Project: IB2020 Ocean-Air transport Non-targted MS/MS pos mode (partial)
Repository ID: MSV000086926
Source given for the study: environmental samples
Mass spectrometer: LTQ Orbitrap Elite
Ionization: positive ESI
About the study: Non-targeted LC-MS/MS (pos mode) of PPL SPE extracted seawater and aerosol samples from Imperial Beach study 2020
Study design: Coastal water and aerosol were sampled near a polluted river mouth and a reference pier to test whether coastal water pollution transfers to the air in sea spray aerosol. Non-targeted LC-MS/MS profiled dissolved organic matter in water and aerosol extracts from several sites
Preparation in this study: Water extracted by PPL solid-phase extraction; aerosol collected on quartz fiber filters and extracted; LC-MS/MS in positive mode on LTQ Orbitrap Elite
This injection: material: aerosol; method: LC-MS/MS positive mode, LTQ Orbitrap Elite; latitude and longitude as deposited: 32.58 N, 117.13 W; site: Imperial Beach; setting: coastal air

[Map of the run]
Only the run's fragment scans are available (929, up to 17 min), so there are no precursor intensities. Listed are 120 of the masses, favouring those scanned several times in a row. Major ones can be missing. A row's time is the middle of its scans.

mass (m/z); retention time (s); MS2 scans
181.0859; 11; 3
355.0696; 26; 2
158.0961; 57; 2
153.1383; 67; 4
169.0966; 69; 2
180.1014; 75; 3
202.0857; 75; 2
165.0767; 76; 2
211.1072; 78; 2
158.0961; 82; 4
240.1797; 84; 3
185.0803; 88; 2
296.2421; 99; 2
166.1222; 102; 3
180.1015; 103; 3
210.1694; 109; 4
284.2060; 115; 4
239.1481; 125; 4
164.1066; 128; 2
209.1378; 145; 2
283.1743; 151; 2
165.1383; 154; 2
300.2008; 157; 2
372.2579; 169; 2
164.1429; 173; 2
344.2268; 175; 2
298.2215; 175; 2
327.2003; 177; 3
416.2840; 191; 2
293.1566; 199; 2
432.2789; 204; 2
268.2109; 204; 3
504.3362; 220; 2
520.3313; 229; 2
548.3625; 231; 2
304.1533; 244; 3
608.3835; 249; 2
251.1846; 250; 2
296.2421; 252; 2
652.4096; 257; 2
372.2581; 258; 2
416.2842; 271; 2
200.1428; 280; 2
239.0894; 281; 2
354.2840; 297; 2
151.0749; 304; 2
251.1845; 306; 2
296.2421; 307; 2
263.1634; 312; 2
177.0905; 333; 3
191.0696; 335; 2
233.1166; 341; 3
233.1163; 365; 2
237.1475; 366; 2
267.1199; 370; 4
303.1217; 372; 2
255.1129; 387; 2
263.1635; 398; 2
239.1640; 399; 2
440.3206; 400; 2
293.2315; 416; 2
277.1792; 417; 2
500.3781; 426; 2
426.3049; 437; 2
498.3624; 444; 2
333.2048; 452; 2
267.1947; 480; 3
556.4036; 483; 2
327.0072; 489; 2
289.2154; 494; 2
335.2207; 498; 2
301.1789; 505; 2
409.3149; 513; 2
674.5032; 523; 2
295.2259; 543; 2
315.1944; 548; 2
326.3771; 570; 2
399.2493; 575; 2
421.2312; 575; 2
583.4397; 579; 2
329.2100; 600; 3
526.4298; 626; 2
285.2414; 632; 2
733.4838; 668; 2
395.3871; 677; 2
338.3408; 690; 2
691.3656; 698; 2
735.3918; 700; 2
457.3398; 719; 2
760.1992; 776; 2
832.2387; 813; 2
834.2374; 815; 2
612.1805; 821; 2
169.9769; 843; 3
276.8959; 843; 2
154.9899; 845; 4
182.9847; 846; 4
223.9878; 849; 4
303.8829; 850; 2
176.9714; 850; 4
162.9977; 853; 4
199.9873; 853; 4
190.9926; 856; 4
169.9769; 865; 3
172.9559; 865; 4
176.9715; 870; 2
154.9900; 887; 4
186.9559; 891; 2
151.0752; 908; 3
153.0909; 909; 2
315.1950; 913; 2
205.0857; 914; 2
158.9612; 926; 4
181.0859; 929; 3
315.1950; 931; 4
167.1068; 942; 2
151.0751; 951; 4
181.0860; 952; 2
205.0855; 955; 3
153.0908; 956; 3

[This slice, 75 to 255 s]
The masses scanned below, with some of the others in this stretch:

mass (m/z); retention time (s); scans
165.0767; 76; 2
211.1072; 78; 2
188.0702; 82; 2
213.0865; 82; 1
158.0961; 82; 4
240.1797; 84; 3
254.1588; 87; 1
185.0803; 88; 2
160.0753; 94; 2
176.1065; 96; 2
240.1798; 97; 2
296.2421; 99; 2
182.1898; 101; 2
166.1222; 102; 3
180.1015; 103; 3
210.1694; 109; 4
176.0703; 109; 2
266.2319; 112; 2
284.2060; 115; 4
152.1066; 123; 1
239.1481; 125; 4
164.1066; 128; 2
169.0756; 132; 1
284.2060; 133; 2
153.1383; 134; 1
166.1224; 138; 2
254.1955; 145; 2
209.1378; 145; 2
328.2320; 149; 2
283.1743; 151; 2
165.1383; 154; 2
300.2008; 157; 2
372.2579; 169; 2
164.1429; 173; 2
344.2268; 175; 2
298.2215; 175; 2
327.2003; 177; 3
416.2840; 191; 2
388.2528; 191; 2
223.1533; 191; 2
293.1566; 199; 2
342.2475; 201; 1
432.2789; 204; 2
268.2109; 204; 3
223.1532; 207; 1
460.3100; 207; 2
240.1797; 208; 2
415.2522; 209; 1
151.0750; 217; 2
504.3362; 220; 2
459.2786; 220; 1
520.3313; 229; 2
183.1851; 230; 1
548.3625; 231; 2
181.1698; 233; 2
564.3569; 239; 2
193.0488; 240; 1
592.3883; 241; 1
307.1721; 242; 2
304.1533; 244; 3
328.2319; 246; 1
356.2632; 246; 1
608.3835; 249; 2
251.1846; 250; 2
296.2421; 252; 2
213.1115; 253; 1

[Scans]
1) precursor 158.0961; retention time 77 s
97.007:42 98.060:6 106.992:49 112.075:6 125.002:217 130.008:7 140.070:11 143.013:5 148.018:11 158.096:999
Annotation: Best ion formula, uncertain: C11H12N+. This ion alone may not settle the call.

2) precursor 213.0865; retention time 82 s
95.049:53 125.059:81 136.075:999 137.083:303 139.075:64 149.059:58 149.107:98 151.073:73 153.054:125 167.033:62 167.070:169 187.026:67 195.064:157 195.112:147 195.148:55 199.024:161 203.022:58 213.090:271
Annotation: Small ions: 167.070 C9H11O3+, 153.054 C8H9O3+, 139.075 C8H11O2+, 136.075 C8H10NO+, 125.059 C7H9O2+, 95.049 C6H7O+. Often a marker: 136.075 (tyrosine immonium); isomers are possible. Ranked ion formulas (unconfirmed): C9H13N2O4+ 0.29.

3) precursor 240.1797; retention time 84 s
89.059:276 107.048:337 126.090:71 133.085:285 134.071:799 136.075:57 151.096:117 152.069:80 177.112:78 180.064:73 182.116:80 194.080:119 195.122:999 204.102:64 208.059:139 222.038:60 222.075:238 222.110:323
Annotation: Ion formula C10H26NO5+; adduct and structure open. A better scan would help confirm this.

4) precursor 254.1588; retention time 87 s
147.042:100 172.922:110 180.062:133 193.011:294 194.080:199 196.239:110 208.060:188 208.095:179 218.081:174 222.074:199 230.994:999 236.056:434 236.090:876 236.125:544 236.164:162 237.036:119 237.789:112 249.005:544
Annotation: Ion formula C10H24NO6+; adduct and structure open. A better scan would help confirm this.

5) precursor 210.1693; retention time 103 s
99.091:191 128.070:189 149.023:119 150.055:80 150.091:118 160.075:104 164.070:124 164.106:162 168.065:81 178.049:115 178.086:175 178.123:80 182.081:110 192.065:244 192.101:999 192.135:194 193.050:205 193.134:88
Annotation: Best ion formula, uncertain: C9H24NO4+. This ion alone may not settle the call.

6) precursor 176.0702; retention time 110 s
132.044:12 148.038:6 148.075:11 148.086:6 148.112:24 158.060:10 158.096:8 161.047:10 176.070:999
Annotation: Best ion formula, uncertain: C10H10NO2+.
Peak formulas, by exact mass:
  m/z 176.070 precursor
  m/z 161.047 C9H7NO2+•
  m/z 158.060 C10H8NO+ (loss of H2O)
  m/z 148.075 C9H10NO+ (loss of CO)
  m/z 148.038 C8H6NO2+ (loss of C2H4)
  m/z 132.044 C8H6NO+ (loss of C2H4O)

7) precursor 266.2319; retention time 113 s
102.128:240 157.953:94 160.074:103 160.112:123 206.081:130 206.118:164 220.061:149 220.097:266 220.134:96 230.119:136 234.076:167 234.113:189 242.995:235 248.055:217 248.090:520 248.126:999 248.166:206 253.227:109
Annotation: Small ions: 102.128 C6H16N+.

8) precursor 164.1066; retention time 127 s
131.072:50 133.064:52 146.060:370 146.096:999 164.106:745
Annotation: Likely Methcathinone, CNC(C)C(=O)c1ccccc1 (C10H13NO, [M+H]+).
Peak formulas, by exact mass:
  m/z 164.106 precursor
  m/z 146.096 C10H12N+ (loss of H2O)
  m/z 133.064 C9H9O+ (loss of CH5N)
Chance of each structure for C10H13NO [M+H]+:
  Methcathinone, CNC(C)C(=O)c1ccccc1, p=78%
  something else, p=22%

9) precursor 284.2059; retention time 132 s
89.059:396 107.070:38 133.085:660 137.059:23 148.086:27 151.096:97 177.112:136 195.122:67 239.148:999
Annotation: [M+NH4]+ of C12H26O6; best candidate, uncertain: 3,6,9,12,15-Pentaoxaheptadecan-1-ol, CCOCCOCCOCCOCCOCCO. Likely class: Organooxygen compounds.
Peak formulas, by exact mass:
  m/z 239.148 C10H23O6+ (loss of C2H7N)
  m/z 195.122 C8H19O5+ (loss of C4H11NO)
  m/z 151.096 C6H15O4+
  m/z 133.085 C6H13O3+
  m/z 89.059 C4H9O2+
Chance of each structure for C12H26O6 [M+NH4]+:
  3,6,9,12,15-Pentaoxaheptadecan-1-ol, CCOCCOCCOCCOCCOCCO, p=54%
  something else, p=46%

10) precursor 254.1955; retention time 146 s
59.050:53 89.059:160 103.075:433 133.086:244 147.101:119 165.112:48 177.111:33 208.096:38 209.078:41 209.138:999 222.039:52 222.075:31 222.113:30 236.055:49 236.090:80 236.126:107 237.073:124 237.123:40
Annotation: Likely formula C11H24O5 ([M+NH4]+, ion C11H28NO5+). Likely class: Organooxygen compounds.
Peak formulas, by exact mass:
  m/z 209.138 C9H21O5+ (loss of C2H7N)
  m/z 165.112 C7H17O4+ (loss of C4H11NO)
  m/z 133.086 C6H13O3+
  m/z 103.075 C5H11O2+
  m/z 89.059 C4H9O2+
  m/z 59.050 C3H7O+
Chance of each structure for C11H24O5 [M+NH4]+:
  1-[2-[2-(2-ethoxyethoxy)ethoxy]ethoxy]-2-methoxyethane, CCOCCOCCOCCOCCOC, p=16%
  something else, p=84%

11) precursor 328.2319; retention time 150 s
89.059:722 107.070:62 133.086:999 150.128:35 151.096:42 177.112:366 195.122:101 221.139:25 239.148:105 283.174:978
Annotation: Likely formula C14H30O7 ([M+NH4]+, ion C14H34NO7+).
Peak formulas, by exact mass:
  m/z 283.174 C12H27O7+ (loss of C2H7N)
  m/z 239.148 C10H23O6+ (loss of C4H11NO)
  m/z 195.122 C8H19O5+
  m/z 177.112 C8H17O4+
  m/z 151.096 C6H15O4+
  m/z 133.086 C6H13O3+
  m/z 107.070 C4H11O3+
  m/z 89.059 C4H9O2+
Chance of each structure for C14H30O7 [M+NH4]+:
  CCOCCOCCOCCOCCOCCOCCO, p=61%
  something else, p=39%

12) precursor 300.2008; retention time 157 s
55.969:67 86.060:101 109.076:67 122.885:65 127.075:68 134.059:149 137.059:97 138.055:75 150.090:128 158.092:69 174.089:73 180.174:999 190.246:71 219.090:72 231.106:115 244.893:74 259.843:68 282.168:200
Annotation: Ion formula C12H30NO7+; adduct and structure open. A better scan would help confirm this.

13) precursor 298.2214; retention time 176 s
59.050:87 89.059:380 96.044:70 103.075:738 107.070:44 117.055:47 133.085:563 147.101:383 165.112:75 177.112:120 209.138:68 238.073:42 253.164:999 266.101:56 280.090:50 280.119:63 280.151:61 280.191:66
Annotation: Likely formula C13H28O6 ([M+NH4]+, ion C13H32NO6+). Likely class: Organooxygen compounds.
Peak formulas, by exact mass:
  m/z 253.164 C11H25O6+ (loss of C2H7N)
  m/z 209.138 C9H21O5+ (loss of C4H11NO)
  m/z 165.112 C7H17O4+
  m/z 147.101 C7H15O3+
  m/z 133.085 C6H13O3+
  m/z 117.055 C5H9O3+
  m/z 107.070 C4H11O3+
  m/z 103.075 C5H11O2+
  m/z 89.059 C4H9O2+
  m/z 59.050 C3H7O+

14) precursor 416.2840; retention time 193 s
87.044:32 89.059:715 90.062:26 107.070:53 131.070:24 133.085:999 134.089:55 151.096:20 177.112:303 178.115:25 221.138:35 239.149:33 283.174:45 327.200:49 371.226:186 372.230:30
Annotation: Likely formula C18H38O9 ([M+NH4]+, ion C18H42NO9+). Likely class: Organooxygen compounds.
Peak formulas, by exact mass:
  m/z 371.226 C16H35O9+ (loss of C2H7N)
  m/z 327.200 C14H31O8+ (loss of C4H11NO)
  m/z 283.174 C12H27O7+
  m/z 177.112 C8H17O4+
  m/z 133.085 C6H13O3+
  m/z 107.070 C4H11O3+
  m/z 89.059 C4H9O2+
Chance of each structure for C18H38O9 [M+NH4]+:
  3,6,9,12,15,18,21,24-octaoxahexacosan-1-ol, CCOCCOCCOCCOCCOCCOCCOCCOCCO, p=41%
  something else, p=59%

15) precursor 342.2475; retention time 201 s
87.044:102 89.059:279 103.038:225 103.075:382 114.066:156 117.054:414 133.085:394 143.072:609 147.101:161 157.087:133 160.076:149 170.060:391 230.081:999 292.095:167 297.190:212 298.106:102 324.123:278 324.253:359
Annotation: Best ion formula, uncertain: C15H36NO7+. A better scan would help confirm this.

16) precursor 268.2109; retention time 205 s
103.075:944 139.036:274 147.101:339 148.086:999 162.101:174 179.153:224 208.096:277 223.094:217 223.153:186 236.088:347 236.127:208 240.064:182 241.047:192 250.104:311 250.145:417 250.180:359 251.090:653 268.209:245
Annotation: Best ion formula, uncertain: C12H30NO5+.

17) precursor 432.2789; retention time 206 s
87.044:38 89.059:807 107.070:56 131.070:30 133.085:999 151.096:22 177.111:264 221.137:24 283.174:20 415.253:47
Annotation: Likely Nonaethylene glycol, OCCOCCOCCOCCOCCOCCOCCOCCOCCO (C18H38O10, [M+NH4]+). Likely class: Organooxygen compounds.
Peak formulas, by exact mass:
  m/z 415.253 C18H39O10+ (loss of NH3)
  m/z 177.111 C8H17O4+
  m/z 133.085 C6H13O3+
  m/z 107.070 C4H11O3+
  m/z 89.059 C4H9O2+
Chance of each structure for C18H38O10 [M+NH4]+:
  Nonaethylene glycol, OCCOCCOCCOCCOCCOCCOCCOCCOCCO, p=88%
  something else, p=12%

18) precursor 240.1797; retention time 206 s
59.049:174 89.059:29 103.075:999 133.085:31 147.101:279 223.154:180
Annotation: Best structure, with high confidence: Tetraglyme, COCCOCCOCCOCCOC (C10H22O5, [M+NH4]+). Likely class: Organooxygen compounds.
Peak formulas, by exact mass:
  m/z 223.154 C10H23O5+ (loss of NH3)
  m/z 147.101 C7H15O3+
  m/z 103.075 C5H11O2+
  m/z 59.049 C3H7O+
Chance of each structure for C10H22O5 [M+NH4]+:
  Tetraglyme, COCCOCCOCCOCCOC, p=97%
  something else, p=3%

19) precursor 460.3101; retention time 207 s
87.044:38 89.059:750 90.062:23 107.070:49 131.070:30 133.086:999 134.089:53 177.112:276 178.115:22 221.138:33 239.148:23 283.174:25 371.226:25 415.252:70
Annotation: [M+NH4]+ of C20H42O10; best candidate, uncertain: PEG-10EO, CCOCCOCCOCCOCCOCCOCCOCCOCCOCCO.
Peak formulas, by exact mass:
  m/z 415.252 C18H39O10+ (loss of C2H7N)
  m/z 177.112 C8H17O4+
  m/z 133.086 C6H13O3+
  m/z 107.070 C4H11O3+
  m/z 89.059 C4H9O2+
Chance of each structure for C20H42O10 [M+NH4]+:
  PEG-10EO, CCOCCOCCOCCOCCOCCOCCOCCOCCOCCO, p=55%
  something else, p=45%

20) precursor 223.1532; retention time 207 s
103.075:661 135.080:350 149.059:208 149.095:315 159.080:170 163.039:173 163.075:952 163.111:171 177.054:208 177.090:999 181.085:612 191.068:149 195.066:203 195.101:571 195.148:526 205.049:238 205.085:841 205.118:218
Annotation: Elutes with scan 18, and the two masses fit one molecule, C10H22O5, as [M+NH4]+ there and [M+H]+ here. That would make the ion C10H23O5+.

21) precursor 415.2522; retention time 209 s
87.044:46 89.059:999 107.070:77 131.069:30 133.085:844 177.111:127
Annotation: Appears at about the same time as scan 17, and the two masses fit one molecule, C18H38O10, as [M+NH4]+ there and [M+H]+ here. [M+H]+ of C18H38O10: Nonaethylene glycol, OCCOCCOCCOCCOCCOCCOCCOCCOCCO, or an isomer much like it. Likely class: Organooxygen compounds.
Peak formulas, by exact mass:
  m/z 177.111 C8H17O4+
  m/z 133.085 C6H13O3+
  m/z 107.070 C4H11O3+
  m/z 89.059 C4H9O2+
  m/z 87.044 C4H7O2+
Chance of each structure for C18H38O10 [M+H]+:
  Nonaethylene glycol, OCCOCCOCCOCCOCCOCCOCCOCCOCCO, p=46%
  something else, p=54%

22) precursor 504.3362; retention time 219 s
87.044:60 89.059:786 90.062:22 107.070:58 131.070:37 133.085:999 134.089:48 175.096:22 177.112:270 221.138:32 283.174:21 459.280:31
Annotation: [M+NH4]+ of C22H46O11; best candidate, uncertain: CCOCCOCCOCCOCCOCCOCCOCCOCCOCCOCCO. Likely class: Organooxygen compounds.
Peak formulas, by exact mass:
  m/z 177.112 C8H17O4+
  m/z 133.085 C6H13O3+
  m/z 107.070 C4H11O3+
  m/z 89.059 C4H9O2+
  m/z 87.044 C4H7O2+
Chance of each structure for C22H46O11 [M+NH4]+:
  CCOCCOCCOCCOCCOCCOCCOCCOCCOCCOCCO, p=64%
  OCCOCCOCCOCCOCCCCOCCOCCOCCOCCOCCO, p=3%
  something else, p=33%

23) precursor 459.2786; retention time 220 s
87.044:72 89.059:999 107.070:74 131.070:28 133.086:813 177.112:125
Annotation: Likely decaethylene glycol, OCCOCCOCCOCCOCCOCCOCCOCCOCCOCCO (C20H42O11, [M+H]+). Likely class: Organooxygen compounds.
Peak formulas, by exact mass:
  m/z 177.112 C8H17O4+
  m/z 133.086 C6H13O3+
  m/z 107.070 C4H11O3+
  m/z 89.059 C4H9O2+
  m/z 87.044 C4H7O2+
Chance of each structure for C20H42O11 [M+H]+:
  decaethylene glycol, OCCOCCOCCOCCOCCOCCOCCOCCOCCOCCO, p=70%
  something else, p=30%

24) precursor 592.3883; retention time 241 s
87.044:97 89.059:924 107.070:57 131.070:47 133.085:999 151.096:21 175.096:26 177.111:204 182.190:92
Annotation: Likely formula C26H54O13 ([M+NH4]+, ion C26H58NO13+). Likely class: Organooxygen compounds.
Peak formulas, by exact mass:
  m/z 182.190 C12H24N+
  m/z 177.111 C8H17O4+
  m/z 133.085 C6H13O3+
  m/z 131.070 C6H11O3+
  m/z 107.070 C4H11O3+
  m/z 89.059 C4H9O2+
  m/z 87.044 C4H7O2+
Chance of each structure for C26H54O13 [M+NH4]+:
  CCOCCOCCOCCOCCOCCOCCOCCOCCOCCOCCOCCOCCO, p=43%
  OCCOCCOCCOCCOCCOCCCCOCCOCCOCCOCCOCCOCCO, p=5%
  something else, p=52%

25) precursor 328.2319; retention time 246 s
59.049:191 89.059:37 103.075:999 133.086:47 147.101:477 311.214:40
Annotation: Tentatively COCCOCCOCCOCCOCCOCCOC or a related isomer (C14H30O7, [M+NH4]+).
Peak formulas, by exact mass:
  m/z 147.101 C7H15O3+
  m/z 133.086 C6H13O3+
  m/z 103.075 C5H11O2+
  m/z 59.049 C3H7O+
Chance of each structure for C14H30O7 [M+NH4]+:
  COCCOCCOCCOCCOCCOCCOC, p=32%
  COCCOCCOCCOCCCOCCOCCO, p=6%
  OCCOCCOCCCOCCCOCCOCCO, p=5%
  something else, p=57%

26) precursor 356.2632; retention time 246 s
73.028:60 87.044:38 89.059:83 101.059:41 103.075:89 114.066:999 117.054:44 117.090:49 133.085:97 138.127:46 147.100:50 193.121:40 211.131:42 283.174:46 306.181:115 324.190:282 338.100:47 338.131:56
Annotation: Best ion formula, uncertain: C16H38NO7+. A better scan would help confirm this. Some main peaks are unassigned, so the spectrum may be mixed.

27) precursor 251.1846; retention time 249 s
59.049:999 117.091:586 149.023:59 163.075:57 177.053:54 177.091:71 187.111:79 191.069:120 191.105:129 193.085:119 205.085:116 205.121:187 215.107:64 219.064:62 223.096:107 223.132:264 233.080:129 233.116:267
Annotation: Tentatively Tetrapropylene glycol, CC(O)COC(C)COC(C)COC(C)CO or a related isomer (C12H26O5, [M+H]+). Likely class: Organooxygen compounds.
Peak formulas, by exact mass:
  m/z 117.091 C6H13O2+
  m/z 59.049 C3H7O+
Chance of each structure for C12H26O5 [M+H]+:
  Tetrapropylene glycol, CC(O)COC(C)COC(C)COC(C)CO, p=26%
  CC(O)COCC(C)OC(C)COCC(C)O, p=11%
  something else, p=63%

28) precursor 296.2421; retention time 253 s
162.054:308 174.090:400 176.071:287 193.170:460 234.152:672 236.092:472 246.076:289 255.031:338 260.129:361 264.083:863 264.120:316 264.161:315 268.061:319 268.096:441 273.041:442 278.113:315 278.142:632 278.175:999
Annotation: Unassigned.

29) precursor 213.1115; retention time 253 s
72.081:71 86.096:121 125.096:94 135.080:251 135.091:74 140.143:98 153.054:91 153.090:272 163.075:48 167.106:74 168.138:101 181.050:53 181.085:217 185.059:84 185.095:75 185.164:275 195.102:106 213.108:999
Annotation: Mass differences fit H2O to 195.102, CH4O to 181.085, CH2O2 to 167.106, C2H4O2 to 153.090. Small ions: 167.106 C10H15O2+, 153.090 C9H13O2+, 153.054 C8H9O3+, 135.091 C8H11N2+, 125.096 C8H13O+.

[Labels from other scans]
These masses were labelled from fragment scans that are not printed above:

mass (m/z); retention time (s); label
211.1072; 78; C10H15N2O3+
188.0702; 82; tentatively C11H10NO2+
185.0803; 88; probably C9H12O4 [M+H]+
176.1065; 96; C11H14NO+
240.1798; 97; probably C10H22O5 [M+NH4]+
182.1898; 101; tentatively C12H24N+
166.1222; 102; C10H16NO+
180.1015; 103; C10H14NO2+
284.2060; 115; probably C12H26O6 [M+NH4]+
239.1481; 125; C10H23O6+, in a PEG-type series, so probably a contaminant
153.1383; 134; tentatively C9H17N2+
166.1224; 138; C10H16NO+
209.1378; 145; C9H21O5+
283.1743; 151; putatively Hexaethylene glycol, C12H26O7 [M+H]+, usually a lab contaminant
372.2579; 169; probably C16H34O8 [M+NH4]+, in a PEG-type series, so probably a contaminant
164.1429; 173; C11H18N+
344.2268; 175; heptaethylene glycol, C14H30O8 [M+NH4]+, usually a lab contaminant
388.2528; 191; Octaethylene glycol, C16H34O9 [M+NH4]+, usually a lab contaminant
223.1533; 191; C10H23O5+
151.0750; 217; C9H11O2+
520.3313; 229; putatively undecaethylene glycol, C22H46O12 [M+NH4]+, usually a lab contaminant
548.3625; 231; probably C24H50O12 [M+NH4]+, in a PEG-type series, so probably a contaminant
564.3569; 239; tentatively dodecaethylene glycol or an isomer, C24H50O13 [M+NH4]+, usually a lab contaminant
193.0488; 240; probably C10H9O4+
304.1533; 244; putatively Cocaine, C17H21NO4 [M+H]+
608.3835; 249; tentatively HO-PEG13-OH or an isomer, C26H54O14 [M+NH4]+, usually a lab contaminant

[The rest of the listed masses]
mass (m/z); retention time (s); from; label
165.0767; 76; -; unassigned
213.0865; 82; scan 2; unassigned
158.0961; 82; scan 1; tentatively C11H12N+
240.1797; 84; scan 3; probably C10H26NO5+
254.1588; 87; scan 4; probably C10H24NO6+
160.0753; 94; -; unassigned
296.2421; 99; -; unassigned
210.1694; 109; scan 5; tentatively C9H24NO4+
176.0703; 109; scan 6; tentatively C10H10NO2+
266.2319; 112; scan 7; unassigned
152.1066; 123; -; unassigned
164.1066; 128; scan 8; likely Methcathinone, C10H13NO [M+H]+
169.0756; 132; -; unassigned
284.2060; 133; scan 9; tentatively 3,6,9,12,15-Pentaoxaheptadecan-1-ol, C12H26O6 [M+NH4]+, usually a lab contaminant
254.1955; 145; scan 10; probably C11H24O5 [M+NH4]+
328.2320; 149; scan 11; probably C14H30O7 [M+NH4]+, in a PEG-type series, so probably a contaminant
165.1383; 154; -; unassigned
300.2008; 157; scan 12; probably C12H30NO7+
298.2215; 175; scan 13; probably C13H28O6 [M+NH4]+
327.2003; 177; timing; probably [M+H]+ of the molecule that gives 344.2268 (heptaethylene glycol), usually a lab contaminant
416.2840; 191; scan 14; probably C18H38O9 [M+NH4]+, in a PEG-type series, so probably a contaminant
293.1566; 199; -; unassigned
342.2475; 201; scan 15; tentatively C15H36NO7+
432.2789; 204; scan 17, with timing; probably [M+NH4]+ of the molecule that gives 415.2522 (Nonaethylene glycol or an isomer), usually a lab contaminant
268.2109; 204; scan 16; tentatively C12H30NO5+
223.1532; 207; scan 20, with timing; probably [M+H]+ of the molecule that gives 240.1797 (Tetraglyme), usually a lab contaminant
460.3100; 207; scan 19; tentatively PEG-10EO, C20H42O10 [M+NH4]+, usually a lab contaminant
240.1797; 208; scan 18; Tetraglyme, C10H22O5 [M+NH4]+, usually a lab contaminant
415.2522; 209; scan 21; Nonaethylene glycol or an isomer, C18H38O10 [M+H]+, usually a lab contaminant
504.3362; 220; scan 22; tentatively CCOCCOCCOCCOCCOCCOCCOCCOCCOCCOCCO, C22H46O11 [M+NH4]+, usually a lab contaminant
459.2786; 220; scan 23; likely decaethylene glycol, C20H42O11 [M+H]+, usually a lab contaminant
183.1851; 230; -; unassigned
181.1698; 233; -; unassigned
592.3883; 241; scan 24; probably C26H54O13 [M+NH4]+, in a PEG-type series, so probably a contaminant
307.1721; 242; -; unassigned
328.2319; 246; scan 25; tentatively COCCOCCOCCOCCOCCOCCOC or an isomer, C14H30O7 [M+NH4]+, usually a lab contaminant
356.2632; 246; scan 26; tentatively C16H38NO7+ (the spectrum may be mixed)
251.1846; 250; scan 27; tentatively Tetrapropylene glycol or an isomer, C12H26O5 [M+H]+, usually a lab contaminant
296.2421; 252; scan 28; unassigned
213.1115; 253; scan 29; unassigned

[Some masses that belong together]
- At 175 s, 2 masses probably come from one molecule, heptaethylene glycol (C14H30O8), usually a lab contaminant: 344.2268 [M+NH4]+ and 327.2003 [M+H]+.
- At 208 s, 2 masses probably come from one molecule, Tetraglyme (C10H22O5), usually a lab contaminant: 240.1797 [M+NH4]+ and 223.1532 [M+H]+.
- At 209 s, 2 masses probably come from one molecule, Nonaethylene glycol or an isomer (C18H38O10), usually a lab contaminant: 415.2522 [M+H]+ and 432.2789 [M+NH4]+.